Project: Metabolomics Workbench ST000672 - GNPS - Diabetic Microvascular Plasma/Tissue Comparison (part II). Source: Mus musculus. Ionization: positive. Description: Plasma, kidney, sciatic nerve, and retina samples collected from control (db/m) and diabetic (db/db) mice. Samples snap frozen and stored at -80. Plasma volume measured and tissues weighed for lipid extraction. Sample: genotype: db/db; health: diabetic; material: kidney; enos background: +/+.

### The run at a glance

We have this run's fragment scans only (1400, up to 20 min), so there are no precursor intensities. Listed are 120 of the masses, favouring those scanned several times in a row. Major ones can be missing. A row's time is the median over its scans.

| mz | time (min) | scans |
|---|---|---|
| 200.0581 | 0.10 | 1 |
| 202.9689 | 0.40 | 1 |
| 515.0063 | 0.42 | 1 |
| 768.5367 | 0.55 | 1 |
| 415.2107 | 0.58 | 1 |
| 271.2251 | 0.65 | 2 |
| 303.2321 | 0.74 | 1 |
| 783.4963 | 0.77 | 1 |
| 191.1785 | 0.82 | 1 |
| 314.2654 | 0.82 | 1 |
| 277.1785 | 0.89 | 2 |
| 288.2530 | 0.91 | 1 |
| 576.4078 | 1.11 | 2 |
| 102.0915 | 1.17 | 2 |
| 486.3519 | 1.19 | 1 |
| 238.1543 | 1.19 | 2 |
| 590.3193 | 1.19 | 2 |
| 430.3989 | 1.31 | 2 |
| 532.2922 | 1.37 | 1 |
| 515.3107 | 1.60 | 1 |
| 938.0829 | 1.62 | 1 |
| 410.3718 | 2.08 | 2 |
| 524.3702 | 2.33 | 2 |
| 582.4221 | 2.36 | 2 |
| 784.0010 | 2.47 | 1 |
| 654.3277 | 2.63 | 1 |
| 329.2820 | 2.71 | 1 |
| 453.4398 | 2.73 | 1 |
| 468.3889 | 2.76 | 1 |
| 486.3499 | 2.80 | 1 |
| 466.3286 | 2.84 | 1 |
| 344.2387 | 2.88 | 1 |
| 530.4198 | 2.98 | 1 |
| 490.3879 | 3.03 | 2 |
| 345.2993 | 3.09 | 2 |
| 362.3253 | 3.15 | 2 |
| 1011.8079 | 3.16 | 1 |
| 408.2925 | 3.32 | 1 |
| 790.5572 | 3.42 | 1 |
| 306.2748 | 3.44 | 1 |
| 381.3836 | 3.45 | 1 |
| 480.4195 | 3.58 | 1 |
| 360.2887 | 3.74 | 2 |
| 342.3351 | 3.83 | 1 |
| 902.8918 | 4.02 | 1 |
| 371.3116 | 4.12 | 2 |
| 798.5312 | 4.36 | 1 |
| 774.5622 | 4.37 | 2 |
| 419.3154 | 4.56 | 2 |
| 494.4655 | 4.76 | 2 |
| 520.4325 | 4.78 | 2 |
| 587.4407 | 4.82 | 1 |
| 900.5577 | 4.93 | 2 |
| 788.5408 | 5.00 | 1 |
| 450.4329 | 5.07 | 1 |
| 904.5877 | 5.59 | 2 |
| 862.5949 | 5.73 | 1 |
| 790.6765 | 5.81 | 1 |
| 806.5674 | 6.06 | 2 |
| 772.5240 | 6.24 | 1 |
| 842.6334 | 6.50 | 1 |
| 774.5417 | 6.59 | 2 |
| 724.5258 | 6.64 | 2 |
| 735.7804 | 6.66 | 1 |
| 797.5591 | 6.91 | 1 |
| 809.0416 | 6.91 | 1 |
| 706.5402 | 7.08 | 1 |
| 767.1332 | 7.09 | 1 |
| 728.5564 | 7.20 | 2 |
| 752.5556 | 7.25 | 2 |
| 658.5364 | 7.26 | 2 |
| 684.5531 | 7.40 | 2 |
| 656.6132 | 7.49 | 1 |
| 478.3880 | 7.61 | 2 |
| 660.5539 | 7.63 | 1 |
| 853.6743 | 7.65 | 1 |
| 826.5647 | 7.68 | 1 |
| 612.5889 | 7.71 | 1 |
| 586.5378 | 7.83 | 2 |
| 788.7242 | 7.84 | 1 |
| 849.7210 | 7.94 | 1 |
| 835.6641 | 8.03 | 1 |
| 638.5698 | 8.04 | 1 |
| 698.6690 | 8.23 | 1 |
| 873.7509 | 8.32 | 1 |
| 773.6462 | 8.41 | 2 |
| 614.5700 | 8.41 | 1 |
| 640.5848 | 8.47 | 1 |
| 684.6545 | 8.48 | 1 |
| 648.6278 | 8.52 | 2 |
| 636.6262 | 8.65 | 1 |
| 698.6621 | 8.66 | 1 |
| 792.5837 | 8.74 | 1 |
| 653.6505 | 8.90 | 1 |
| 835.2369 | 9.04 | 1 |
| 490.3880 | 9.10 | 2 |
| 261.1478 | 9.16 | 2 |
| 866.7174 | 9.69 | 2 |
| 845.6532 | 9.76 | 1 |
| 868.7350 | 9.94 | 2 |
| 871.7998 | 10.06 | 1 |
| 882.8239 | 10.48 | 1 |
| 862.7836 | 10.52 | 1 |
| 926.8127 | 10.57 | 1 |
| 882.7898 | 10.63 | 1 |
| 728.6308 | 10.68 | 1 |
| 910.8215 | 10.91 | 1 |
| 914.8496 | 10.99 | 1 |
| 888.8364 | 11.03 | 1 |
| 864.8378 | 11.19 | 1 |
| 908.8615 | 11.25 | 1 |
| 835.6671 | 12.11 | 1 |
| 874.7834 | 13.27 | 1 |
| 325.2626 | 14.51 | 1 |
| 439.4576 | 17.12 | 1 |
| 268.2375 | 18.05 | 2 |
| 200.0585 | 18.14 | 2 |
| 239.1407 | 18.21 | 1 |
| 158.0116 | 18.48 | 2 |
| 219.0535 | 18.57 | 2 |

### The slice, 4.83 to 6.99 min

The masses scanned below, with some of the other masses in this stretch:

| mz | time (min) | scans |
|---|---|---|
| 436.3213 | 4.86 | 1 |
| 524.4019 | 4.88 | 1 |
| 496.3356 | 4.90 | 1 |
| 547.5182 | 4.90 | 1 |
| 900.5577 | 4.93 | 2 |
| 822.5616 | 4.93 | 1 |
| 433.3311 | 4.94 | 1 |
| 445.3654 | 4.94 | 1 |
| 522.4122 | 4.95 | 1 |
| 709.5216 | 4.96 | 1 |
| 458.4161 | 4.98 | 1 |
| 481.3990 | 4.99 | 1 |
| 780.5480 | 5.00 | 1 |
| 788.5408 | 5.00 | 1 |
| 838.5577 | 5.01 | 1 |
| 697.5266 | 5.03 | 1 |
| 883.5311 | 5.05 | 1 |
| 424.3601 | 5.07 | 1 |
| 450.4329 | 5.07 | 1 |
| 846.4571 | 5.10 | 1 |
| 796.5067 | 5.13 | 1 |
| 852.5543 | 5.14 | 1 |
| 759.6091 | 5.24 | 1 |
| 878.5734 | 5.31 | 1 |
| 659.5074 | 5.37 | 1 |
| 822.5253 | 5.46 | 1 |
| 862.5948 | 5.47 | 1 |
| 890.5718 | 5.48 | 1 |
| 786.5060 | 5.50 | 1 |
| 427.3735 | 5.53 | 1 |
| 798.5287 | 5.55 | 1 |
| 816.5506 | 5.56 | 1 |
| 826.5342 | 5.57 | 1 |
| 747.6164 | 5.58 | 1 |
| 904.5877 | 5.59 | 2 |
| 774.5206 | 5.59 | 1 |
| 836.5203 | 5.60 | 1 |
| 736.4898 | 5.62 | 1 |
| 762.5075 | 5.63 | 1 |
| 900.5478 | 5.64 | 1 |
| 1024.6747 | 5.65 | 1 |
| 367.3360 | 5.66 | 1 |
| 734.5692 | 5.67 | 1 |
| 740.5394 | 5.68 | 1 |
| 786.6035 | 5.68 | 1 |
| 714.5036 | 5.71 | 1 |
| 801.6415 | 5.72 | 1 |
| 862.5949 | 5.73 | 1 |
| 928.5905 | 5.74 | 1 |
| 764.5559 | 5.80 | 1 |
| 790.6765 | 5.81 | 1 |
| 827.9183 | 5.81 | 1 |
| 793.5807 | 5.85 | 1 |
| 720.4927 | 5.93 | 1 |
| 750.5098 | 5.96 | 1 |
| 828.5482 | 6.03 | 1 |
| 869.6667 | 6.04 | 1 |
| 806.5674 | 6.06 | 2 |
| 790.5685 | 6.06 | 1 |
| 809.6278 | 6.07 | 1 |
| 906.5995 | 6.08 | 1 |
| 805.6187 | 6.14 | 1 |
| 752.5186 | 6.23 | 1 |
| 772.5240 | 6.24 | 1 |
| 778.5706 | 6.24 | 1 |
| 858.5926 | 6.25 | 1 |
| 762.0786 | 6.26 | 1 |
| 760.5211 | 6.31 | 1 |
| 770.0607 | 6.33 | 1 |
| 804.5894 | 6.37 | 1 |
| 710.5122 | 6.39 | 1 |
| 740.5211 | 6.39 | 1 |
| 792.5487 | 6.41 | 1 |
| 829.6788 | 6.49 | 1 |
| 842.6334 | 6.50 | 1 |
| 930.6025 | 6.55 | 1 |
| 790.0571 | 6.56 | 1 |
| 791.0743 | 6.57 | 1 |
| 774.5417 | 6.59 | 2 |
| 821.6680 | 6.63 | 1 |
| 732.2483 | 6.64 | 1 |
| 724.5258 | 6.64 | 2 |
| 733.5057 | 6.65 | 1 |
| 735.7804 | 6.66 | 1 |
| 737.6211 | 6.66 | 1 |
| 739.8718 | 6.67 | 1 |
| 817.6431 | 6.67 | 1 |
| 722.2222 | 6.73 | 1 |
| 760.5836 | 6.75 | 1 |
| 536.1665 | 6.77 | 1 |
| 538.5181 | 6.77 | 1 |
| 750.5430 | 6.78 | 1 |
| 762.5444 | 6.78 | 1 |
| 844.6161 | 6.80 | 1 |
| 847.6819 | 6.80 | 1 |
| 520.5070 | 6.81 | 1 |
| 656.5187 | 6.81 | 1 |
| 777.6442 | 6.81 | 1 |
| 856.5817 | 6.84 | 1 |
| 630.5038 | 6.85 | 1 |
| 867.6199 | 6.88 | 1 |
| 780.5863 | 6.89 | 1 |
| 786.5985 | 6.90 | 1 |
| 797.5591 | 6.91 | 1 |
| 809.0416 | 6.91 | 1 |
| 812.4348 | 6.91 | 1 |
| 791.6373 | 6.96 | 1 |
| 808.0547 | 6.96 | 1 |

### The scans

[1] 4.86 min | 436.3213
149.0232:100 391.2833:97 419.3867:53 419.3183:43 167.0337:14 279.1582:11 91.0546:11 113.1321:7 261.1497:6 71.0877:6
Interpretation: Fragments with one fitting formula: 113.1321 C8H17+, 91.0546 C7H7+. No formula scored well. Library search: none.

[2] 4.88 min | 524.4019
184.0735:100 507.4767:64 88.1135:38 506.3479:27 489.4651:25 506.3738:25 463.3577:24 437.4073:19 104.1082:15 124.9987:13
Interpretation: Fragments with one fitting formula: 104.1082 C5H14NO+. Commonly read as 104.1082 (choline), though other structures fit. No formula scored well. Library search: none.

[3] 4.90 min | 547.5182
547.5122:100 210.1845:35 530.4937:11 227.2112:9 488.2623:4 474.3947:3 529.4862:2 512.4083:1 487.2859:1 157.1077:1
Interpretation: Losses from the precursor: NH3 to 530.4937. Candidate ion formulas, none certain: C35H67N2O2+, score 0.94. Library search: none.

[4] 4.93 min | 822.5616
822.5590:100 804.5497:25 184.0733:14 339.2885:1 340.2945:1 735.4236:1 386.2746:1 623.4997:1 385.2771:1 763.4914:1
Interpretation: Likely the lipid PC 38:6;O (C46H80NO9P, [M+H]+).

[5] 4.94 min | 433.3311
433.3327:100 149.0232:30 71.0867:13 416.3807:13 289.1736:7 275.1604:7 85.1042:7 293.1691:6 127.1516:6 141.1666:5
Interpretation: Ion formula C27H45O4+; adduct and structure open. A better scan would help confirm this.

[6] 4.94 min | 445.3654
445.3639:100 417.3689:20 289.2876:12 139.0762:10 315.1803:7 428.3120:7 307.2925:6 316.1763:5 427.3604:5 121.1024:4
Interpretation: Fragments with one fitting formula: 121.1024 C9H13+. No formula scored well. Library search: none.

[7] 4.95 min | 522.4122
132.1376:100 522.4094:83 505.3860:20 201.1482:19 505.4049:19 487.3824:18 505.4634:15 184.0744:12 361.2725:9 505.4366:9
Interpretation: Losses from the precursor: NH3 to 505.3860. Fragments with one fitting formula: 132.1376 C7H18NO+. Candidate ion formulas, none certain: C31H56NO5+, score 0.73. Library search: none.

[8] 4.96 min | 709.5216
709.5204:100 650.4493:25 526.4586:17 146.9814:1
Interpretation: Lipid SM 33:2;O2 (C38H75N2O6P, [M+Na]+); chains and positions are not fixed.

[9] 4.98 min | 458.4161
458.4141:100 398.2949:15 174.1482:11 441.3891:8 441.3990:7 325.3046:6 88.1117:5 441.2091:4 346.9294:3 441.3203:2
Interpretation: Fragments with one fitting formula: 88.1117 C5H14N+. No formula scored well. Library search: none.

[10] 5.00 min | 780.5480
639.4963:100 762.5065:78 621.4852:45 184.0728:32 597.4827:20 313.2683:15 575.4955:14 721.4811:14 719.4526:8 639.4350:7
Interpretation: Losses from the precursor: C3H9N to 721.4811. Ion C42H80NNaO8P+, likely [M+Na]+ of C42H80NO8P; structure open. Another ion of the same compound would help confirm this.

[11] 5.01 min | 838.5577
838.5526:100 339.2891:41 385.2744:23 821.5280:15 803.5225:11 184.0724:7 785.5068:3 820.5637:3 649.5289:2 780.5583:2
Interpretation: Level 3: C46H77O10P | [M+NH4]+ | BMP 18:1_22:6 or isomer.

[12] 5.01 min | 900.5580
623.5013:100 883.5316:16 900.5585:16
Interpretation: Losses from the precursor: NH3 to 883.5316. Ion C47H83NO13P+, likely [M+NH4]+ of C47H79O13P; structure open.

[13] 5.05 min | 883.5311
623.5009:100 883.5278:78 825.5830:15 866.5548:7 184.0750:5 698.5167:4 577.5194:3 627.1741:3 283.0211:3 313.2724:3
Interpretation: Ion C47H80O13P+, likely [M+H]+ of C47H79O13P; structure open. Class: Glycerophospholipids.

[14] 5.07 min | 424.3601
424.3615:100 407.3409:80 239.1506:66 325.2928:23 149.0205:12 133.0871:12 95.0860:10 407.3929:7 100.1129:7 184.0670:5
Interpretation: Best ion formula, uncertain: C22H50NO6+.

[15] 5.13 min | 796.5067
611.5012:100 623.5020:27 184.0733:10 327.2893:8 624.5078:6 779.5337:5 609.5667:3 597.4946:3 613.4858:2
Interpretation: PS 37:5, C43H74NO10P, [M+H]+; phosphatidylserine by its class-specific fragments. Sum composition; the individual chains are not resolved.

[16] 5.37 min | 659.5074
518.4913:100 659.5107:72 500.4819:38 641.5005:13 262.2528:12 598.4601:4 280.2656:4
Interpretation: Losses from the precursor: H2O to 641.5005, C2H8NO4P to 518.4913. Tentatively the lipid PE-Cer 34:2;O2 (C36H71N2O6P, [M+H]+).

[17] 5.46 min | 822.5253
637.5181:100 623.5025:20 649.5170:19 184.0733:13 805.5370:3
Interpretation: PS 39:6, C45H76NO10P, [M+H]+; phosphatidylserine by its class-specific fragments.

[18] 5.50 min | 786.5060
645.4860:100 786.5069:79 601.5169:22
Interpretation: phosphatidylethanolamine; PE 40:9; C45H72NO8P; [M+H]+.

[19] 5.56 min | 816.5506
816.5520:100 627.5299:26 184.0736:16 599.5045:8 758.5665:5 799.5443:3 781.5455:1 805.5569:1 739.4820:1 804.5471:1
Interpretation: Precursor ion composition C47H79NO8P+; no structure assigned.

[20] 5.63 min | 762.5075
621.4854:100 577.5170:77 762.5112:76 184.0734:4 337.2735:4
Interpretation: Fragments are those of a phosphatidylethanolamine. Mass fits PE 38:7, C43H72NO8P, as [M+H]+.

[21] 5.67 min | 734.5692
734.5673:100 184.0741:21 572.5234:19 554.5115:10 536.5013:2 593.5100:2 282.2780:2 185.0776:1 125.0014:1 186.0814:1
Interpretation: Level 3: PC 32:0 | C40H80NO8P | [M+H]+.

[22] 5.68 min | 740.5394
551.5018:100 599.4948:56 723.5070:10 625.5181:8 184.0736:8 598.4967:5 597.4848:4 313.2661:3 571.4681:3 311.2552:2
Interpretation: [M+NH4]+ of PG 32:0, C38H75O10P (rule-based lipid annotation).

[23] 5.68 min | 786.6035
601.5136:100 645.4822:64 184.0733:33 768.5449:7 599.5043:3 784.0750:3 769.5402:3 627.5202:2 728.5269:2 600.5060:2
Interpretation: Best ion formula, uncertain: C44H85NO8P+. A better scan would help confirm this.

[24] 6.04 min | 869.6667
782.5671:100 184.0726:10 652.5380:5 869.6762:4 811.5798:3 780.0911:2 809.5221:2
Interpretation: Ion C49H94N2O8P+, likely [M+NH4]+ of C49H90NO8P; structure open. A better scan would help confirm this.

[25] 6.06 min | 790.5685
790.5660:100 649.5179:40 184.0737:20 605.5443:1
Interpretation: Lipid: PC O-38:7 (C46H80NO7P, [M+H]+).

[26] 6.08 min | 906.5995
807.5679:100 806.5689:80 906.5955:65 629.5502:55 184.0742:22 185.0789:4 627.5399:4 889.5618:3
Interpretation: Precursor ion composition C47H89NO13P+; no structure assigned.

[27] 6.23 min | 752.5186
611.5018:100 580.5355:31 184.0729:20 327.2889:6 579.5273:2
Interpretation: Losses from the precursor: C2H8NO4P to 611.5018. Ion formula C42H75NO8P+; adduct and structure open.

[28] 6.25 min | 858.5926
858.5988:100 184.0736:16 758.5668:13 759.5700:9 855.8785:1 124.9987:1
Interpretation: Ion C50H85NO8P+, likely [M+H]+ of C50H84NO8P; structure open.

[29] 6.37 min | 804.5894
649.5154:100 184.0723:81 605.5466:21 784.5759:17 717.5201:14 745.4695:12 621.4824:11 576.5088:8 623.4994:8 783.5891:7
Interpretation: Best ion formula, uncertain: C47H83NO7P+.

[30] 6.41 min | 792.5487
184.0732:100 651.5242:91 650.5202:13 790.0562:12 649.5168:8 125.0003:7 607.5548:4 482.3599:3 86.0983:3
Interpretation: Precursor ion composition C45H79NO8P+; no structure assigned.

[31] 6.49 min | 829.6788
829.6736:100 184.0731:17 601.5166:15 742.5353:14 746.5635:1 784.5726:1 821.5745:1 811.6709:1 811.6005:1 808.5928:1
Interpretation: Best ion formula, uncertain: C47H94N2O7P+.

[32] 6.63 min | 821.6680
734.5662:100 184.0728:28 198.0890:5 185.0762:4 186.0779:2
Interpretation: Ion formula C45H94N2O8P+; adduct and structure open.

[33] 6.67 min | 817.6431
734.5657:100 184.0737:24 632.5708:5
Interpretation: Ion C45H90N2O8P+, likely [M+NH4]+ of C45H86NO8P; structure open.

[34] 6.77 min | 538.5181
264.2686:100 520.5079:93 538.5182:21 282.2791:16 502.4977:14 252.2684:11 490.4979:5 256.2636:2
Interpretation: Lipid: Cer 18:1;O2/16:0 (C34H67NO3, [M+H]+).

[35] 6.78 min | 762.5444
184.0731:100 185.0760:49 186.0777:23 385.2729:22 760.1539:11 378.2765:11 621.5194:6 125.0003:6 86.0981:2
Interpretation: Best ion formula, uncertain: C44H77NO7P+.

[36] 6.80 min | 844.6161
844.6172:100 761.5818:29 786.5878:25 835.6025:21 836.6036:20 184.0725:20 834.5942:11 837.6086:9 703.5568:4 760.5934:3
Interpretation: Lipid: PC O-42:8 (C50H86NO7P, [M+H]+).

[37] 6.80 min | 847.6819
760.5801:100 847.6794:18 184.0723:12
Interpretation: Best ion formula, uncertain: C47H96N2O8P+. A better scan would help confirm this.

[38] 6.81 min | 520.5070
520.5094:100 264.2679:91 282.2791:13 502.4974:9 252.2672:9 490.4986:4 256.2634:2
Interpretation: Appears at about the same time as scan 34, and the two masses fit one molecule, C34H67NO3, as [M+H]+ there and [M+H-H2O]+ here. That would make the ion C34H66NO2+.

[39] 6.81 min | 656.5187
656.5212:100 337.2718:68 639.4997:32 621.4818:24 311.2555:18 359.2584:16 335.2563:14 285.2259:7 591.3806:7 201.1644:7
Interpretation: Ion C41H70NO5+, likely [M+NH4]+ of C41H66O5; structure open.

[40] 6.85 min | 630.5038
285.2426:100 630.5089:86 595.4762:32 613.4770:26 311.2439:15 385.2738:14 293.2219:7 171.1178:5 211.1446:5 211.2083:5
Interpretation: diacylglycerol; DG 14:0_22:6; C39H64O5; [M+NH4]+.

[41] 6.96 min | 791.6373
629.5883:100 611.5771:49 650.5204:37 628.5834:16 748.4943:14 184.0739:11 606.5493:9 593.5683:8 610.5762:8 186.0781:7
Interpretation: Formula C43H86N2O10 ([M+H]+), rings plus double bonds: 2. No structure assigned.

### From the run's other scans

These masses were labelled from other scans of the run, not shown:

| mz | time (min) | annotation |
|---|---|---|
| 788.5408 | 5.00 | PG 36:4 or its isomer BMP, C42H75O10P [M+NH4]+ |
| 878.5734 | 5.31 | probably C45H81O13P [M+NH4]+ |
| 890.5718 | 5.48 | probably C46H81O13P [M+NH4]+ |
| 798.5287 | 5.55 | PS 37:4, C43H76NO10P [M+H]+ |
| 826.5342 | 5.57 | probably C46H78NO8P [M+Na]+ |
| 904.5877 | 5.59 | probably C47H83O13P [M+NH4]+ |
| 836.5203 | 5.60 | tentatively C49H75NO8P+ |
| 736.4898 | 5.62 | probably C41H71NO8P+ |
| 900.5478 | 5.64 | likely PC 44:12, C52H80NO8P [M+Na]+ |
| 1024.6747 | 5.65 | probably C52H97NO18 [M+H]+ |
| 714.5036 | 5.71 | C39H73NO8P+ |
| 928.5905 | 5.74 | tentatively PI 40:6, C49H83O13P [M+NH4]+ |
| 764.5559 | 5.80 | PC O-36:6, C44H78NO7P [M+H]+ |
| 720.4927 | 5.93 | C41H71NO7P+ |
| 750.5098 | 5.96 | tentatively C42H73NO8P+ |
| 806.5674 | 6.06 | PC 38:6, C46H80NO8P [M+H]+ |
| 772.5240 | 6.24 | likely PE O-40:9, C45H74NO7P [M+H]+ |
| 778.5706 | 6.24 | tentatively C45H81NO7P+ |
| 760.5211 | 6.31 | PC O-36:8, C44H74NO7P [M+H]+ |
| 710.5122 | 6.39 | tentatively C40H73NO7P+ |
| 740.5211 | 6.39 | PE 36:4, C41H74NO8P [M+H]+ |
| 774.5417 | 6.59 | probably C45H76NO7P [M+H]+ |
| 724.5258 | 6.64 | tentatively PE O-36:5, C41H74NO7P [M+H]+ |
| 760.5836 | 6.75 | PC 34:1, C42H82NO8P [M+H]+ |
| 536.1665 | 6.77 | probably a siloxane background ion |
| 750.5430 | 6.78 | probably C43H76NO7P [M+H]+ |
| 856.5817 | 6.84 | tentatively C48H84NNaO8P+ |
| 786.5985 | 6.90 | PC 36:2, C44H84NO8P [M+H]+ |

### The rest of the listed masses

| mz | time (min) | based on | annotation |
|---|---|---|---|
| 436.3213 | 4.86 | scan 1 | unassigned |
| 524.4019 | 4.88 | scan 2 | unassigned |
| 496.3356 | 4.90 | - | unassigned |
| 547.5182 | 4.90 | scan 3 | unassigned |
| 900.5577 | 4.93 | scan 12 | probably C47H79O13P [M+NH4]+ |
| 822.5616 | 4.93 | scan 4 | likely PC 38:6;O, C46H80NO9P [M+H]+ |
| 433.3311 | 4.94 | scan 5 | probably C27H45O4+ |
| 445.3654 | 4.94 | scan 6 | unassigned |
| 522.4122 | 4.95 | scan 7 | unassigned |
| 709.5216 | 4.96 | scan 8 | SM 33:2;O2, C38H75N2O6P [M+Na]+ |
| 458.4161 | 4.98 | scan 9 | unassigned |
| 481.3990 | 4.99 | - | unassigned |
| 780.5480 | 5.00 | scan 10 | probably C42H80NO8P [M+Na]+ |
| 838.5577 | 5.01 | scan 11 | tentatively BMP 18:1_22:6 or an isomer, C46H77O10P [M+NH4]+ |
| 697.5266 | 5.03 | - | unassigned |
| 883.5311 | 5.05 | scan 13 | probably C47H79O13P [M+H]+ |
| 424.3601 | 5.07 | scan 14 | tentatively C22H50NO6+ |
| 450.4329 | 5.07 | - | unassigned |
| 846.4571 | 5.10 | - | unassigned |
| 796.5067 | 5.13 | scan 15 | PS 37:5, C43H74NO10P [M+H]+ |
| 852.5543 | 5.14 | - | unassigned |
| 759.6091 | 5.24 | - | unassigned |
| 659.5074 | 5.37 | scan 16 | tentatively PE-Cer 34:2;O2, C36H71N2O6P [M+H]+ |
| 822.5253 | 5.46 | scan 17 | PS 39:6, C45H76NO10P [M+H]+ |
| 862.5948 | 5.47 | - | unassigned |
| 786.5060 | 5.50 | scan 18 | PE 40:9, C45H72NO8P [M+H]+ |
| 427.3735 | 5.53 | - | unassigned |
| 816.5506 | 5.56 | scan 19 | C47H79NO8P+ |
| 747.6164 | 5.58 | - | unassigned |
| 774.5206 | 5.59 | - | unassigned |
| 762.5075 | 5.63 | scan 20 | PE 38:7, C43H72NO8P [M+H]+ |
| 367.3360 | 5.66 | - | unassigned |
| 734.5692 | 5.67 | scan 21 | PC 32:0, C40H80NO8P [M+H]+ |
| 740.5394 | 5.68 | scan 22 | PG 32:0 or its isomer BMP, C38H75O10P [M+NH4]+ |
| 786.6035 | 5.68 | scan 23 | tentatively C44H85NO8P+ |
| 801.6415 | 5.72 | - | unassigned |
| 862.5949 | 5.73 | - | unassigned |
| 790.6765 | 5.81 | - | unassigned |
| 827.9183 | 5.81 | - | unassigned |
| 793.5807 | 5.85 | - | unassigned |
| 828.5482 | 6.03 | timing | probably [M+Na]+ of the molecule that gives 806.5674 (PC 38:6) |
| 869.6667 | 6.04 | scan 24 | probably C49H90NO8P [M+NH4]+ |
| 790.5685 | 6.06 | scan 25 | PC O-38:7, C46H80NO7P [M+H]+ |
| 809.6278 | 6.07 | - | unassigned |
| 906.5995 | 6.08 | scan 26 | C47H89NO13P+ |
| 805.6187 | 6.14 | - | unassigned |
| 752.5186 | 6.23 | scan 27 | probably C42H75NO8P+ |
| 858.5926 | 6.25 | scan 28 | probably C50H84NO8P [M+H]+ |
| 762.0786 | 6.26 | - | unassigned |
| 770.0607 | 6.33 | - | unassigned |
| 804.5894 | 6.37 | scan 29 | tentatively C47H83NO7P+ |
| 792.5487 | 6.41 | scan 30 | C45H79NO8P+ |
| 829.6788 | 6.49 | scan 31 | tentatively C47H94N2O7P+ |
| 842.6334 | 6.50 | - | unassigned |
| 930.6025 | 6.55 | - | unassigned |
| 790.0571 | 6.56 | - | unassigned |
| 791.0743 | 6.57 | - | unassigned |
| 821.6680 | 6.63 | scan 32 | C45H94N2O8P+ |
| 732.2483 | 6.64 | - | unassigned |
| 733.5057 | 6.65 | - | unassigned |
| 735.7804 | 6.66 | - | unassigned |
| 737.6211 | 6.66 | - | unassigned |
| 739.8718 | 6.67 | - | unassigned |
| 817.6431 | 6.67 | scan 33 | probably C45H86NO8P [M+NH4]+ |
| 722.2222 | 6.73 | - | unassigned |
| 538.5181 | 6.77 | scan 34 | Cer 18:1;O2/16:0, C34H67NO3 [M+H]+ |
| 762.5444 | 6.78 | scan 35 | tentatively C44H77NO7P+ |
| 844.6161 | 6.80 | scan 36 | PC O-42:8, C50H86NO7P [M+H]+ |
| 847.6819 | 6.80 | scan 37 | tentatively C47H96N2O8P+ |
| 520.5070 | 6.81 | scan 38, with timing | probably [M+H-H2O]+ of the molecule that gives 538.5181 (Cer 18:1;O2/16:0) |
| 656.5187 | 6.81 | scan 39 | probably C41H66O5 [M+NH4]+ |
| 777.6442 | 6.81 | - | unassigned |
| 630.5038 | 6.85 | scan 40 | DG 14:0_22:6, C39H64O5 [M+NH4]+ |
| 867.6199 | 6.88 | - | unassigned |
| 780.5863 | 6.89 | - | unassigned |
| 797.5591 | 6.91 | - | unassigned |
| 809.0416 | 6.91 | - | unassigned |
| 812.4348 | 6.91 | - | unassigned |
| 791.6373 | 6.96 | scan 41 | probably C43H86N2O10 [M+H]+ |
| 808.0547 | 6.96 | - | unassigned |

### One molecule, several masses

- At 6.06 min, 2 masses probably come from one molecule, PC 38:6 (C46H80NO8P): 806.5674 [M+H]+ and 828.5482 [M+Na]+.
- At 6.77 min, 2 masses probably come from one molecule, Cer 18:1;O2/16:0 (C34H67NO3): 538.5181 [M+H]+ and 520.5070 [M+H-H2O]+.